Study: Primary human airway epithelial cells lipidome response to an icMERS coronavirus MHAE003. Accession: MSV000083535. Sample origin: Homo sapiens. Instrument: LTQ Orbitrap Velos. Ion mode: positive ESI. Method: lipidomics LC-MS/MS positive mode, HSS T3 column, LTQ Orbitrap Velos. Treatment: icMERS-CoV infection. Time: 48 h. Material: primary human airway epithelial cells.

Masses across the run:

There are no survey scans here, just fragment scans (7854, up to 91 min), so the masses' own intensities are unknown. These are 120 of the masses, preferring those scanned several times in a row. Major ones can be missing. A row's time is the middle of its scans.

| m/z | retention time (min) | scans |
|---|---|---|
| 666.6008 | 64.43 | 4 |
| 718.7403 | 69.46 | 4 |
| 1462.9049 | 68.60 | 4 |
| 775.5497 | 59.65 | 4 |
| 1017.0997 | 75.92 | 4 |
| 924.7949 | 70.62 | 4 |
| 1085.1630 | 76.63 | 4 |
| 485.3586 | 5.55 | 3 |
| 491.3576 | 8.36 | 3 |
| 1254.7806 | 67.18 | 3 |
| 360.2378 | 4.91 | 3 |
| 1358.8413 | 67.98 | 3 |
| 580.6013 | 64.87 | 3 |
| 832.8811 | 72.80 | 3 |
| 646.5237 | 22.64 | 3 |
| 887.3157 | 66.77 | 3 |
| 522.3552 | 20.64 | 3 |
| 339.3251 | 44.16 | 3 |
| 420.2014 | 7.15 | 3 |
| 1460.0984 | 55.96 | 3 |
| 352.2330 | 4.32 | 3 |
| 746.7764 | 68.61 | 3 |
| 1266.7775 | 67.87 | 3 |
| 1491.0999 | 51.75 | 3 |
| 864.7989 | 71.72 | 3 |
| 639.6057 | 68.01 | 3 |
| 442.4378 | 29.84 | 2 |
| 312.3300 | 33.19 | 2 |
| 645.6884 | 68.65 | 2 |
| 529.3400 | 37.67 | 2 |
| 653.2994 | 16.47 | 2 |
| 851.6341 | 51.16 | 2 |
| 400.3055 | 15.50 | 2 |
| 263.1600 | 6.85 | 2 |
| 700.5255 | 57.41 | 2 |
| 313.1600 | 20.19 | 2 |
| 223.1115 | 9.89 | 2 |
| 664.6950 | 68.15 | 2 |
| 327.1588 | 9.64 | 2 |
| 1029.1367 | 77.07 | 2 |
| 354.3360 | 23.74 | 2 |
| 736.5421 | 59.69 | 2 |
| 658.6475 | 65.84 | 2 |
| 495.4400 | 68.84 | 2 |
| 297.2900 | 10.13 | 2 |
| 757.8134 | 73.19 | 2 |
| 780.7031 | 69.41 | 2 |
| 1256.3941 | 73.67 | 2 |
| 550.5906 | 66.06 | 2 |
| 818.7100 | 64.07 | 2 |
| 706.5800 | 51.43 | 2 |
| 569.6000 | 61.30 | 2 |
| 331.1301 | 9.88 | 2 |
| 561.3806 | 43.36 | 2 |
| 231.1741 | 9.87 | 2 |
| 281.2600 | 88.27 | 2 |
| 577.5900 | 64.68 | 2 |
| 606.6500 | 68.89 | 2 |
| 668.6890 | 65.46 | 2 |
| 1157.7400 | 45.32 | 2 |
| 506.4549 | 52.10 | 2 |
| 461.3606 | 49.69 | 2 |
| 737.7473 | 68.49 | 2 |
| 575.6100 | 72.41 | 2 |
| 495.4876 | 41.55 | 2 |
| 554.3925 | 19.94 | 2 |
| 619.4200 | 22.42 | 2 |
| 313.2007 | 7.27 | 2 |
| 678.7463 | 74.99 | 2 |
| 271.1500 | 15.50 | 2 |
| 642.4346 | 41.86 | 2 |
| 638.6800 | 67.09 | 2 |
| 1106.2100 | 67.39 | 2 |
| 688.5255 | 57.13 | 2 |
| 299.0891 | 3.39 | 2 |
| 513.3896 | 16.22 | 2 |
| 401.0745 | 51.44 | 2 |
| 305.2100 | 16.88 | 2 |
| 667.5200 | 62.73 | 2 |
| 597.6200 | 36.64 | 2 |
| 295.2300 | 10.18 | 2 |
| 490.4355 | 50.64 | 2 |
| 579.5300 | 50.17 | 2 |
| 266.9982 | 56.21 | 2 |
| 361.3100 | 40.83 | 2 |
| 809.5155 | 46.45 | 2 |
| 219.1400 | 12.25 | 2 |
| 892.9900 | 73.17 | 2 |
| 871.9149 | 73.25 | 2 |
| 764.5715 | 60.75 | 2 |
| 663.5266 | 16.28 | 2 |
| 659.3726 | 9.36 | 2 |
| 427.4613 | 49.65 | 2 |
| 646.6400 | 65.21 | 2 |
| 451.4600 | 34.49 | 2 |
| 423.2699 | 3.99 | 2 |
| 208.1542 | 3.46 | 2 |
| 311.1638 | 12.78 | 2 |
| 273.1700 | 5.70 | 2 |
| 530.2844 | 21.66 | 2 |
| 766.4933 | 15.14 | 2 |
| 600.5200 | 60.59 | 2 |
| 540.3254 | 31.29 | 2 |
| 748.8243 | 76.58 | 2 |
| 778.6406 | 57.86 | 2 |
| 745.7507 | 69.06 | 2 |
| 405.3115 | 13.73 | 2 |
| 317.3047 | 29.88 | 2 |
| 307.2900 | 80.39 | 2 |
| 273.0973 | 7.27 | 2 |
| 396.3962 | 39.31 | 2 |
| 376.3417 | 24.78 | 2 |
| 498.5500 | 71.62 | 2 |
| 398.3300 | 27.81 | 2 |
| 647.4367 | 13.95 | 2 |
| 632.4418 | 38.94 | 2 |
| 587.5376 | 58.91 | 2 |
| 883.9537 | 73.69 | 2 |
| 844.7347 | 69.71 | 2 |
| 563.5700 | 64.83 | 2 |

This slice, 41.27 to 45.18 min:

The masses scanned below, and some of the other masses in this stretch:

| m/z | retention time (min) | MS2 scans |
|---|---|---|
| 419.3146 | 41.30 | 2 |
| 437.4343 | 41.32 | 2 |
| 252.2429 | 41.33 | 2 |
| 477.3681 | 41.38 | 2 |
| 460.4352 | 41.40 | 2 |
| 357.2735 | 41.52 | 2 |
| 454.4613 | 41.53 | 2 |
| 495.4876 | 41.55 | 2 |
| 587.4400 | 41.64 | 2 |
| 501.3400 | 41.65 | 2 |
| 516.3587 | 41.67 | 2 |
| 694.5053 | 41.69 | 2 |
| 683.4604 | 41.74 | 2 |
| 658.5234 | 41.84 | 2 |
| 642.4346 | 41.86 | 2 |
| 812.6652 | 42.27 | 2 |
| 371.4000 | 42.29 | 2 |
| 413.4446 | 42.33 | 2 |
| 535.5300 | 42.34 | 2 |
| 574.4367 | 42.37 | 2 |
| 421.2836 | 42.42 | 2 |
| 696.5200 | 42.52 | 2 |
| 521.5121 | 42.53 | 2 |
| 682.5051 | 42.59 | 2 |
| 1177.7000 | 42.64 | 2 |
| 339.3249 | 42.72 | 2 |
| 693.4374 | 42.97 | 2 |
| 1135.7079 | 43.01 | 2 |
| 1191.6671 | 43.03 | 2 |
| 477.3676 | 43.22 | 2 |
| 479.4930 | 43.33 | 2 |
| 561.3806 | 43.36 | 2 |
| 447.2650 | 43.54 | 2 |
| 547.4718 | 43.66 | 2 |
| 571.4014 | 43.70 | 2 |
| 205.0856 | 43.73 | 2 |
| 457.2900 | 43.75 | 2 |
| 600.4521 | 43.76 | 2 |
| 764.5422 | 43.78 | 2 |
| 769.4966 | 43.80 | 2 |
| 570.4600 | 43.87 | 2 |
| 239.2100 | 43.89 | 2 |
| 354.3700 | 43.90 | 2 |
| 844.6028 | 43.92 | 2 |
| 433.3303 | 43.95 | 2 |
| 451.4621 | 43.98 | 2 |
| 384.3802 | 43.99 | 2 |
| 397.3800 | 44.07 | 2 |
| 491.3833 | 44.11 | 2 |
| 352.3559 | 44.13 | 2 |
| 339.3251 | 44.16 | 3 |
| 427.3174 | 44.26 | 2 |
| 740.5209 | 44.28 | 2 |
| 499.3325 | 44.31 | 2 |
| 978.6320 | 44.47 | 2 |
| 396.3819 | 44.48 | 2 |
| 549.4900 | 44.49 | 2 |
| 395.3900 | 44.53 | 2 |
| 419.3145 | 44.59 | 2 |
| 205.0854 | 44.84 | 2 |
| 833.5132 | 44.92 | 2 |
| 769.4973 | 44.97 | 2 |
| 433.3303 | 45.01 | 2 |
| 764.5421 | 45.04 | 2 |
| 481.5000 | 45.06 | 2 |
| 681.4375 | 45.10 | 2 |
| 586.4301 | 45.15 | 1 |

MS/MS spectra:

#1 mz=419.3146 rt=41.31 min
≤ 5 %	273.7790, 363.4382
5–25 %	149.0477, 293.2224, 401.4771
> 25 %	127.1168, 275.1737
Tentative composition C26H43O4+. This scan alone may not settle the call. Much of the strong signal is not assigned to this ion.

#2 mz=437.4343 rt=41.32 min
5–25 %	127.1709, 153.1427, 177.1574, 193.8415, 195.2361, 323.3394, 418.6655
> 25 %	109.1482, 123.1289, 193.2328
Composition C29H57O2+; not identified further. This scan alone may not settle the call. Much of the strong signal is not assigned to this ion.

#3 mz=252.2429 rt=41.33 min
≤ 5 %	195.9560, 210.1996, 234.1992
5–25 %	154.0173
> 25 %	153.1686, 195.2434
Composition C15H30N3+; not identified further. This scan alone may not settle the call. Much of the strong signal is not assigned to this ion.

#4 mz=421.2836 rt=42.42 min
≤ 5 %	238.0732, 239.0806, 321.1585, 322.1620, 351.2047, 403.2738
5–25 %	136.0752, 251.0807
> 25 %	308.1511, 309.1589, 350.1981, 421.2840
Ion C27H37N2O2+, likely [M+H]+ of C27H36N2O2; structure open. Estimated probability 0.81. Likely class: Anthracenes.
Fragment ions: 421.2840 = precursor; 403.2738 = C27H35N2O+ (loss of H2O); 351.2047 = C22H27N2O2+ (loss of C5H10); 350.1981 = C22H26N2O2+•; 321.1585 = C20H21N2O2+; 309.1589 = C19H21N2O2+; 308.1511 = C19H20N2O2+•; 251.0807 = C15H11N2O2+; 136.0752 = C8H10NO+
Chance of each structure for C27H36N2O2 [M+H]+: CCCCCCCCNc1ccc(NCCCCC)c2c1C(=O)c1ccccc1C2=O (in silico), p=0.16; CCCCC(CC)CNc1ccc(NCCC(C)C)c2c1C(=O)c1ccccc1C2=O, p=0.12; something else, p=0.72

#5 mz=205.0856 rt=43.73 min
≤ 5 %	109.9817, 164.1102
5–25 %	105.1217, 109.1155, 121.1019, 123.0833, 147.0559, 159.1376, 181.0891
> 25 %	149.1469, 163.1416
Tentative composition C12H13O3+. This scan alone may not settle the call. Much of the strong signal is not assigned to this ion.

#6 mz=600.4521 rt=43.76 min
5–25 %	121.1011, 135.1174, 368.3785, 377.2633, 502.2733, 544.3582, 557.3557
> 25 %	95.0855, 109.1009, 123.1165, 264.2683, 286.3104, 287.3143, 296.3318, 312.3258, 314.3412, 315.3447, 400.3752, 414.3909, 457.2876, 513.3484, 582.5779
Small ions: 135.1174 C10H15+, 123.1165 C9H15+, 121.1011 C9H13+, 109.1009 C8H13+, 95.0855 C7H11+. No formula scored well. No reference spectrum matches.

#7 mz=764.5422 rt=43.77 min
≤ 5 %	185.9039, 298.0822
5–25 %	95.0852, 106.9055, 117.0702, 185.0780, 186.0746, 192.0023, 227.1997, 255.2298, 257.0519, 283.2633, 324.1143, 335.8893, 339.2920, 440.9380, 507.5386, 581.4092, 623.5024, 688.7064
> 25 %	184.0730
Probably PS 34:0, C40H78NO10P, as [M+H]+. Estimated probability 0.72.
Fragment ions: 298.0822 = C13H17NO5P+; 283.2633 = C18H35O2+; 255.2298 = C16H31O2+; 227.1997 = C14H27O2+; 184.0730 = C5H15NO4P+; 117.0702 = C9H9+; 95.0852 = C7H11+

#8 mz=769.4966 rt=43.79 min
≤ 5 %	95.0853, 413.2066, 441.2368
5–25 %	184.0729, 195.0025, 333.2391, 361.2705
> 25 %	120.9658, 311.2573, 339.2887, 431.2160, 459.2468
Tentative composition C40H75NaO10P+. Estimated probability 0.69. Likely class: Glycerophospholipids.
Fragment ions: 459.2468 = C21H41NaO7P+; 361.2705 = C21H38NaO3+; 339.2887 = C21H39O3+; 333.2391 = C19H34NaO3+; 311.2573 = C19H35O3+; 195.0025 = C3H9NaO6P+

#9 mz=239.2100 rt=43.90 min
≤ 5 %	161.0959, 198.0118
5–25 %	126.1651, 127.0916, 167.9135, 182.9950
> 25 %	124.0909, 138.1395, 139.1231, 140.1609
Composition C14H27N2O+; not identified further. This scan alone may not settle the call. Estimated probability 0.93.
Fragment ions: 139.1231 = C8H15N2+

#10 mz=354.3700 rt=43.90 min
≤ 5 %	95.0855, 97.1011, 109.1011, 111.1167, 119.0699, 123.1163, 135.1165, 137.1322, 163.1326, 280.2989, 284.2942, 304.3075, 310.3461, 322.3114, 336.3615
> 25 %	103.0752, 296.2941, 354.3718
Tentative composition C23H48NO+. Estimated probability 0.65.
Fragment ions: 354.3718 = precursor; 336.3615 = C23H46N+ (loss of H2O); 296.2941 = C19H38NO+ (loss of C4H10); 284.2942 = C18H38NO+ (loss of C5H10); 111.1167 = C8H15+; 109.1011 = C8H13+; 97.1011 = C7H13+; 95.0855 = C7H11+

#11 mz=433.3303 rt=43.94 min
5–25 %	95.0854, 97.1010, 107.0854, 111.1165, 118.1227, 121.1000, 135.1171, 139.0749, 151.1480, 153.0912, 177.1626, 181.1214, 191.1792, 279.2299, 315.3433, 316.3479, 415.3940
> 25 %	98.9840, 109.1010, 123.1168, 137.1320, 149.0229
Tentative composition C27H45O4+. Estimated probability 0.83.
Fragment ions: 279.2299 = C18H31O2+; 191.1792 = C14H23+; 181.1214 = C11H17O2+; 177.1626 = C13H21+; 153.0912 = C9H13O2+; 151.1480 = C11H19+; 149.0229 = C8H5O3+; 139.0749 = C8H11O2+; 137.1320 = C10H17+; 135.1171 = C10H15+; 123.1168 = C9H15+; 121.1000 = C9H13+; 111.1165 = C8H15+; 109.1010 = C8H13+; 107.0854 = C8H11+; 97.1010 = C7H13+; 95.0854 = C7H11+

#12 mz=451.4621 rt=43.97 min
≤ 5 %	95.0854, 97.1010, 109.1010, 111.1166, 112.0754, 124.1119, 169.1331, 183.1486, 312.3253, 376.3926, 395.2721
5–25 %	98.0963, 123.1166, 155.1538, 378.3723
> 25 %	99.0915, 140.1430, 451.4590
Tentative composition C29H59N2O+. Estimated probability 0.61.
Fragment ions: 451.4590 = precursor; 378.3723 = C25H48NO+ (loss of C4H11N); 183.1486 = C10H19N2O+; 169.1331 = C9H17N2O+; 155.1538 = C9H19N2+; 140.1430 = C9H18N+; 123.1166 = C9H15+; 112.0754 = C6H10NO+; 99.0915 = C5H11N2+; 98.0963 = C6H12N+
Chance of each structure for C29H58N2O [M+H]+: CCCCCCCCCCCCCCCCCCCC(=O)NC1CC(C)(C)NC(C)(C)C1 (in silico), p=0.16; something else, p=0.84

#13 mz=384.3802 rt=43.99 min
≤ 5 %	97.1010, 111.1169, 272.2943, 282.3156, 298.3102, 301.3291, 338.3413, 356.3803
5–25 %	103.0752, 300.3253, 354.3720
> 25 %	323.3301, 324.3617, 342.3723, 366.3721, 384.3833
Tentative composition C24H50NO2+. Estimated probability 0.78.
Fragment ions: 384.3833 = precursor; 366.3721 = C24H48NO+ (loss of H2O); 354.3720 = C23H48NO+ (loss of CH2O); 342.3723 = C22H48NO+ (loss of C2H2O); 324.3617 = C22H46N+ (loss of C2H4O2); 323.3301 = C22H43O+ (loss of C2H7NO); 300.3253 = C19H42NO+ (loss of C5H8O); 103.0752 = C5H11O2+

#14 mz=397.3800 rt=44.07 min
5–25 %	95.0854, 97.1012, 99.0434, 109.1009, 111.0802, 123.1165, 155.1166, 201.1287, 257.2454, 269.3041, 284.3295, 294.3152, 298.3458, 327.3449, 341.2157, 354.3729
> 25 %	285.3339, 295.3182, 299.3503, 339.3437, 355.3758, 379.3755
Small ions: 123.1165 C9H15+, 109.1009 C8H13+, 97.1012 C7H13+, 95.0854 C7H11+. No formula scored well. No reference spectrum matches.

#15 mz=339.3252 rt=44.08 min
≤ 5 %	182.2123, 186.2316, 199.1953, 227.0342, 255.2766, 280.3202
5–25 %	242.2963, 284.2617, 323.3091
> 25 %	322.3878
Tentative composition C22H43O2+. This scan alone may not settle the call. Much of the strong signal is not assigned to this ion.

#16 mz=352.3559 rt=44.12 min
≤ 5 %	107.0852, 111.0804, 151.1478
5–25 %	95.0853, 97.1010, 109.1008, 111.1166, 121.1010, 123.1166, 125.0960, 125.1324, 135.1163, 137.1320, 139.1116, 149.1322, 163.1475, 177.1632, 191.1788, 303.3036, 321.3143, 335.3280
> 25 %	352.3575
Composition C23H46NO+; not identified further. Estimated probability 0.98.
Fragment ions: 352.3575 = precursor; 321.3143 = C22H41O+ (loss of CH5N); 303.3036 = C22H39+; 191.1788 = C14H23+; 177.1632 = C13H21+; 163.1475 = C12H19+; 151.1478 = C11H19+; 149.1322 = C11H17+; 139.1116 = C9H15O+; 137.1320 = C10H17+; 135.1163 = C10H15+; 125.1324 = C9H17+; 125.0960 = C8H13O+; 123.1166 = C9H15+; 121.1010 = C9H13+; 111.1166 = C8H15+; 111.0804 = C7H11O+; 109.1008 = C8H13+; 107.0852 = C8H11+; 97.1010 = C7H13+; 95.0853 = C7H11+

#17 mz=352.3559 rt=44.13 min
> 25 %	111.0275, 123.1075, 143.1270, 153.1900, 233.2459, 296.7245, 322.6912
Composition C23H46NO+; not identified further. This scan alone may not settle the call. Much of the strong signal is not assigned to this ion.

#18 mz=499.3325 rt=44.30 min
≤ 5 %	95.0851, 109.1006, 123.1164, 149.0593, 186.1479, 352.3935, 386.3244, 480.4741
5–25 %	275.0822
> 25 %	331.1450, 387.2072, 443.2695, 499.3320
Tentative composition C31H48O3P+. Estimated probability 0.59.
Fragment ions: 499.3320 = precursor; 443.2695 = C27H40O3P+ (loss of C4H8); 387.2072 = C23H32O3P+; 331.1450 = C19H24O3P+; 275.0822 = C15H16O3P+

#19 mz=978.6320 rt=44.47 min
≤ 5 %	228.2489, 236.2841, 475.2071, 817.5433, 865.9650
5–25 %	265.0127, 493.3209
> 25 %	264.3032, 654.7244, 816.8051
Composition C50H92NO17+; not identified further. This scan alone may not settle the call. Much of the strong signal is not assigned to this ion.

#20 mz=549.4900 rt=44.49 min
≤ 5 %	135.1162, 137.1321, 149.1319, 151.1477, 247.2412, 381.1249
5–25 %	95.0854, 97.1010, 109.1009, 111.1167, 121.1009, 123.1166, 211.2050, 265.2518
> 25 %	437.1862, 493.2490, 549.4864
Tentative composition C35H65O4+.

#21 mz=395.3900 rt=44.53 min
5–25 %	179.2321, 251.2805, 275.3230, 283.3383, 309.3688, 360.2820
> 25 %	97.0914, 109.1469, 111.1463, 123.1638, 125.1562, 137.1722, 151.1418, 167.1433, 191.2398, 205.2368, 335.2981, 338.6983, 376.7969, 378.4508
Composition C26H51O2+; not identified further. This scan alone may not settle the call. Much of the strong signal is not assigned to this ion.

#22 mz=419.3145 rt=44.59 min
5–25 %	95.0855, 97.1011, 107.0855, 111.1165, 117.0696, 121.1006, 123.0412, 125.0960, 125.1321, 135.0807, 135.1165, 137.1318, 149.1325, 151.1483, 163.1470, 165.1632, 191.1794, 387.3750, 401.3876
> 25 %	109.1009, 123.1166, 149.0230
[M+H]+ of C26H42O4; a weak lead is Diisononyl phthalate, CC(C)CCCCCCOC(=O)c1ccccc1C(=O)OCCCCCCC(C)C or something close to it. Estimated probability 0.58. Likely class: Benzene and substituted derivatives. This scan alone may not settle the call.
Fragment ions: 191.1794 = C14H23+; 165.1632 = C12H21+; 163.1470 = C12H19+; 151.1483 = C11H19+; 149.1325 = C11H17+; 149.0230 = C8H5O3+; 137.1318 = C10H17+; 135.1165 = C10H15+; 135.0807 = C9H11O+; 125.1321 = C9H17+; 125.0960 = C8H13O+; 123.1166 = C9H15+; 121.1006 = C9H13+; 117.0696 = C9H9+; 111.1165 = C8H15+; 109.1009 = C8H13+; 107.0855 = C8H11+; 97.1011 = C7H13+; 95.0855 = C7H11+

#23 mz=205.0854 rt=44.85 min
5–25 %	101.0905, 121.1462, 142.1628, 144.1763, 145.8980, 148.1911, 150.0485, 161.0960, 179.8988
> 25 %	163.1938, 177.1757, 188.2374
Tentative composition C12H13O3+. This scan alone may not settle the call. Much of the strong signal is not assigned to this ion.

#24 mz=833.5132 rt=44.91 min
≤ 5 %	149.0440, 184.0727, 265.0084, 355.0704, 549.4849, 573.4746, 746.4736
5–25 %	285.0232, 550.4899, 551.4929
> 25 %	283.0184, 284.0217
Tentative composition C41H79NaO13P+. Estimated probability 0.54. Likely class: Glycerophospholipids.
Fragment ions: 283.0184 = C6H13NaO9P+

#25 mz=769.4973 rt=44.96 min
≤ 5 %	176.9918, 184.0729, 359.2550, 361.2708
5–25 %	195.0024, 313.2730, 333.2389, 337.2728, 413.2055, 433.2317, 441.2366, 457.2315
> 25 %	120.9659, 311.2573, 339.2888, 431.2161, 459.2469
Tentative composition C40H75NaO10P+. Estimated probability 0.69. Likely class: Glycerophospholipids.
Fragment ions: 339.2888 = C21H39O3+; 333.2389 = C19H34NaO3+; 313.2730 = C19H37O3+; 311.2573 = C19H35O3+; 195.0024 = C3H9NaO6P+

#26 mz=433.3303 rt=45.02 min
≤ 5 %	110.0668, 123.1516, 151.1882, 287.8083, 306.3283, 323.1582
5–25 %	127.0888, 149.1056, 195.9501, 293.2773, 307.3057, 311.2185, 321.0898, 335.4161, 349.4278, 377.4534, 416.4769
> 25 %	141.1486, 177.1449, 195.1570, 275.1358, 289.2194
Tentative composition C27H45O4+. Much of the strong signal is not assigned to this ion.

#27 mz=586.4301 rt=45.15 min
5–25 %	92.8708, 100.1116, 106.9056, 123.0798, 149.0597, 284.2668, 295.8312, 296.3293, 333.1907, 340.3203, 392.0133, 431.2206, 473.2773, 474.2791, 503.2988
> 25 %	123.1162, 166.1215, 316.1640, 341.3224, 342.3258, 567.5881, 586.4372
Small ions: 123.1162 C9H15+, 100.1116 C6H14N+. No formula scored well. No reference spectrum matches.

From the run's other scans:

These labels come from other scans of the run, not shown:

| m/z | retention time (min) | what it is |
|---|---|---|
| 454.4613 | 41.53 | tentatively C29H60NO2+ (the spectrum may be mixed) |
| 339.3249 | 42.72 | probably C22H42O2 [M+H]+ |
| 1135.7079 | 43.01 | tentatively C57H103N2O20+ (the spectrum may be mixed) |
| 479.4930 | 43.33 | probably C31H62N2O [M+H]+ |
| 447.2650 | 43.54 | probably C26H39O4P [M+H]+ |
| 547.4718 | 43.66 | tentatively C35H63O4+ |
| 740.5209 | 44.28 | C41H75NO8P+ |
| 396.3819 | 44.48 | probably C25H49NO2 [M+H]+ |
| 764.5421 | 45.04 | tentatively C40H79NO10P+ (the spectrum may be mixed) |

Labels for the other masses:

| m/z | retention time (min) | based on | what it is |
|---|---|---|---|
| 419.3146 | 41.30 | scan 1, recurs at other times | tentatively C26H43O4+ (the spectrum may be mixed) (perhaps background, or a peak's tail) |
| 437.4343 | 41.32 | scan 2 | probably C29H57O2+ (the spectrum may be mixed) |
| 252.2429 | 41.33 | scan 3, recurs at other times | probably C15H30N3+ (the spectrum may be mixed) (perhaps background, or a peak's tail) |
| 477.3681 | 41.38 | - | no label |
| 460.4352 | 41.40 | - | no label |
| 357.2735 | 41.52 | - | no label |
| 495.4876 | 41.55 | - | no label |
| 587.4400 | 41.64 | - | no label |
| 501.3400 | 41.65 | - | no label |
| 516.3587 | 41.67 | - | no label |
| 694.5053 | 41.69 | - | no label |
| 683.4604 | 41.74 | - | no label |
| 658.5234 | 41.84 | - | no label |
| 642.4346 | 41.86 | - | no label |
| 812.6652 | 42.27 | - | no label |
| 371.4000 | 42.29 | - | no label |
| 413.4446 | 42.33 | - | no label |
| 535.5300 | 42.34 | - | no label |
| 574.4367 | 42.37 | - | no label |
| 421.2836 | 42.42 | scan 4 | probably C27H36N2O2 [M+H]+ |
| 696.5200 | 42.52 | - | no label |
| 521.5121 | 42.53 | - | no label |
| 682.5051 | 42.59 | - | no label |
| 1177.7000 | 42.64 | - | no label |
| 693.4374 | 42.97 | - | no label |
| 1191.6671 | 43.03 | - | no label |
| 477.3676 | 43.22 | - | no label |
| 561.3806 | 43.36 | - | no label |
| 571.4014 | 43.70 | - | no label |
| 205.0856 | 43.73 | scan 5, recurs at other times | tentatively C12H13O3+ (the spectrum may be mixed) (perhaps background, or a peak's tail) |
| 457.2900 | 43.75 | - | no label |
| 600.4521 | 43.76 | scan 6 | no label |
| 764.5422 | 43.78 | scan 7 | likely PS 34:0, C40H78NO10P [M+H]+ |
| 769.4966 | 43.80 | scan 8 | tentatively C40H75NaO10P+ |
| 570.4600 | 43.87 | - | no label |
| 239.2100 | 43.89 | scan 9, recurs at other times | probably C14H27N2O+ (perhaps background, or a peak's tail) |
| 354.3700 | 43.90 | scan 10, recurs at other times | tentatively C23H48NO+ (perhaps background, or a peak's tail) |
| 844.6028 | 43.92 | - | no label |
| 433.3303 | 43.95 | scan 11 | tentatively C27H45O4+ |
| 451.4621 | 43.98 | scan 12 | tentatively C29H59N2O+ |
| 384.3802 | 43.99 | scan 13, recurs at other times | tentatively C24H50NO2+ (perhaps background, or a peak's tail) |
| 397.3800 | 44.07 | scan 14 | no label |
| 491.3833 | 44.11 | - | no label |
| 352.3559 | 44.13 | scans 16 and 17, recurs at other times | C23H46NO+ (perhaps background, or a peak's tail) |
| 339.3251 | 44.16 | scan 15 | tentatively C22H43O2+ (the spectrum may be mixed) |
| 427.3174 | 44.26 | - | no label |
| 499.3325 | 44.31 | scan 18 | tentatively C31H48O3P+ |
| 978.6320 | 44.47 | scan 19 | probably C50H92NO17+ (the spectrum may be mixed) |
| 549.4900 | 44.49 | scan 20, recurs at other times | tentatively C35H65O4+ (perhaps background, or a peak's tail) |
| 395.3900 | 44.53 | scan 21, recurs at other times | probably C26H51O2+ (the spectrum may be mixed) (perhaps background, or a peak's tail) |
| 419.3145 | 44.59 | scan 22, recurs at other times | tentatively Diisononyl phthalate or an isomer, C26H42O4 [M+H]+, usually a lab contaminant (perhaps background, or a peak's tail) |
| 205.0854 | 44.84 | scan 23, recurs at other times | tentatively C12H13O3+ (the spectrum may be mixed) (perhaps background, or a peak's tail) |
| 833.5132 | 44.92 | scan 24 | tentatively C41H79NaO13P+ |
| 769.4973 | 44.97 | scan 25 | tentatively C40H75NaO10P+ |
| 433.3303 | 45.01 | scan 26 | tentatively C27H45O4+ (the spectrum may be mixed) |
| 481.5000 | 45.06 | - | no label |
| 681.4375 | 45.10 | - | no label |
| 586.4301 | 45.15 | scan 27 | no label |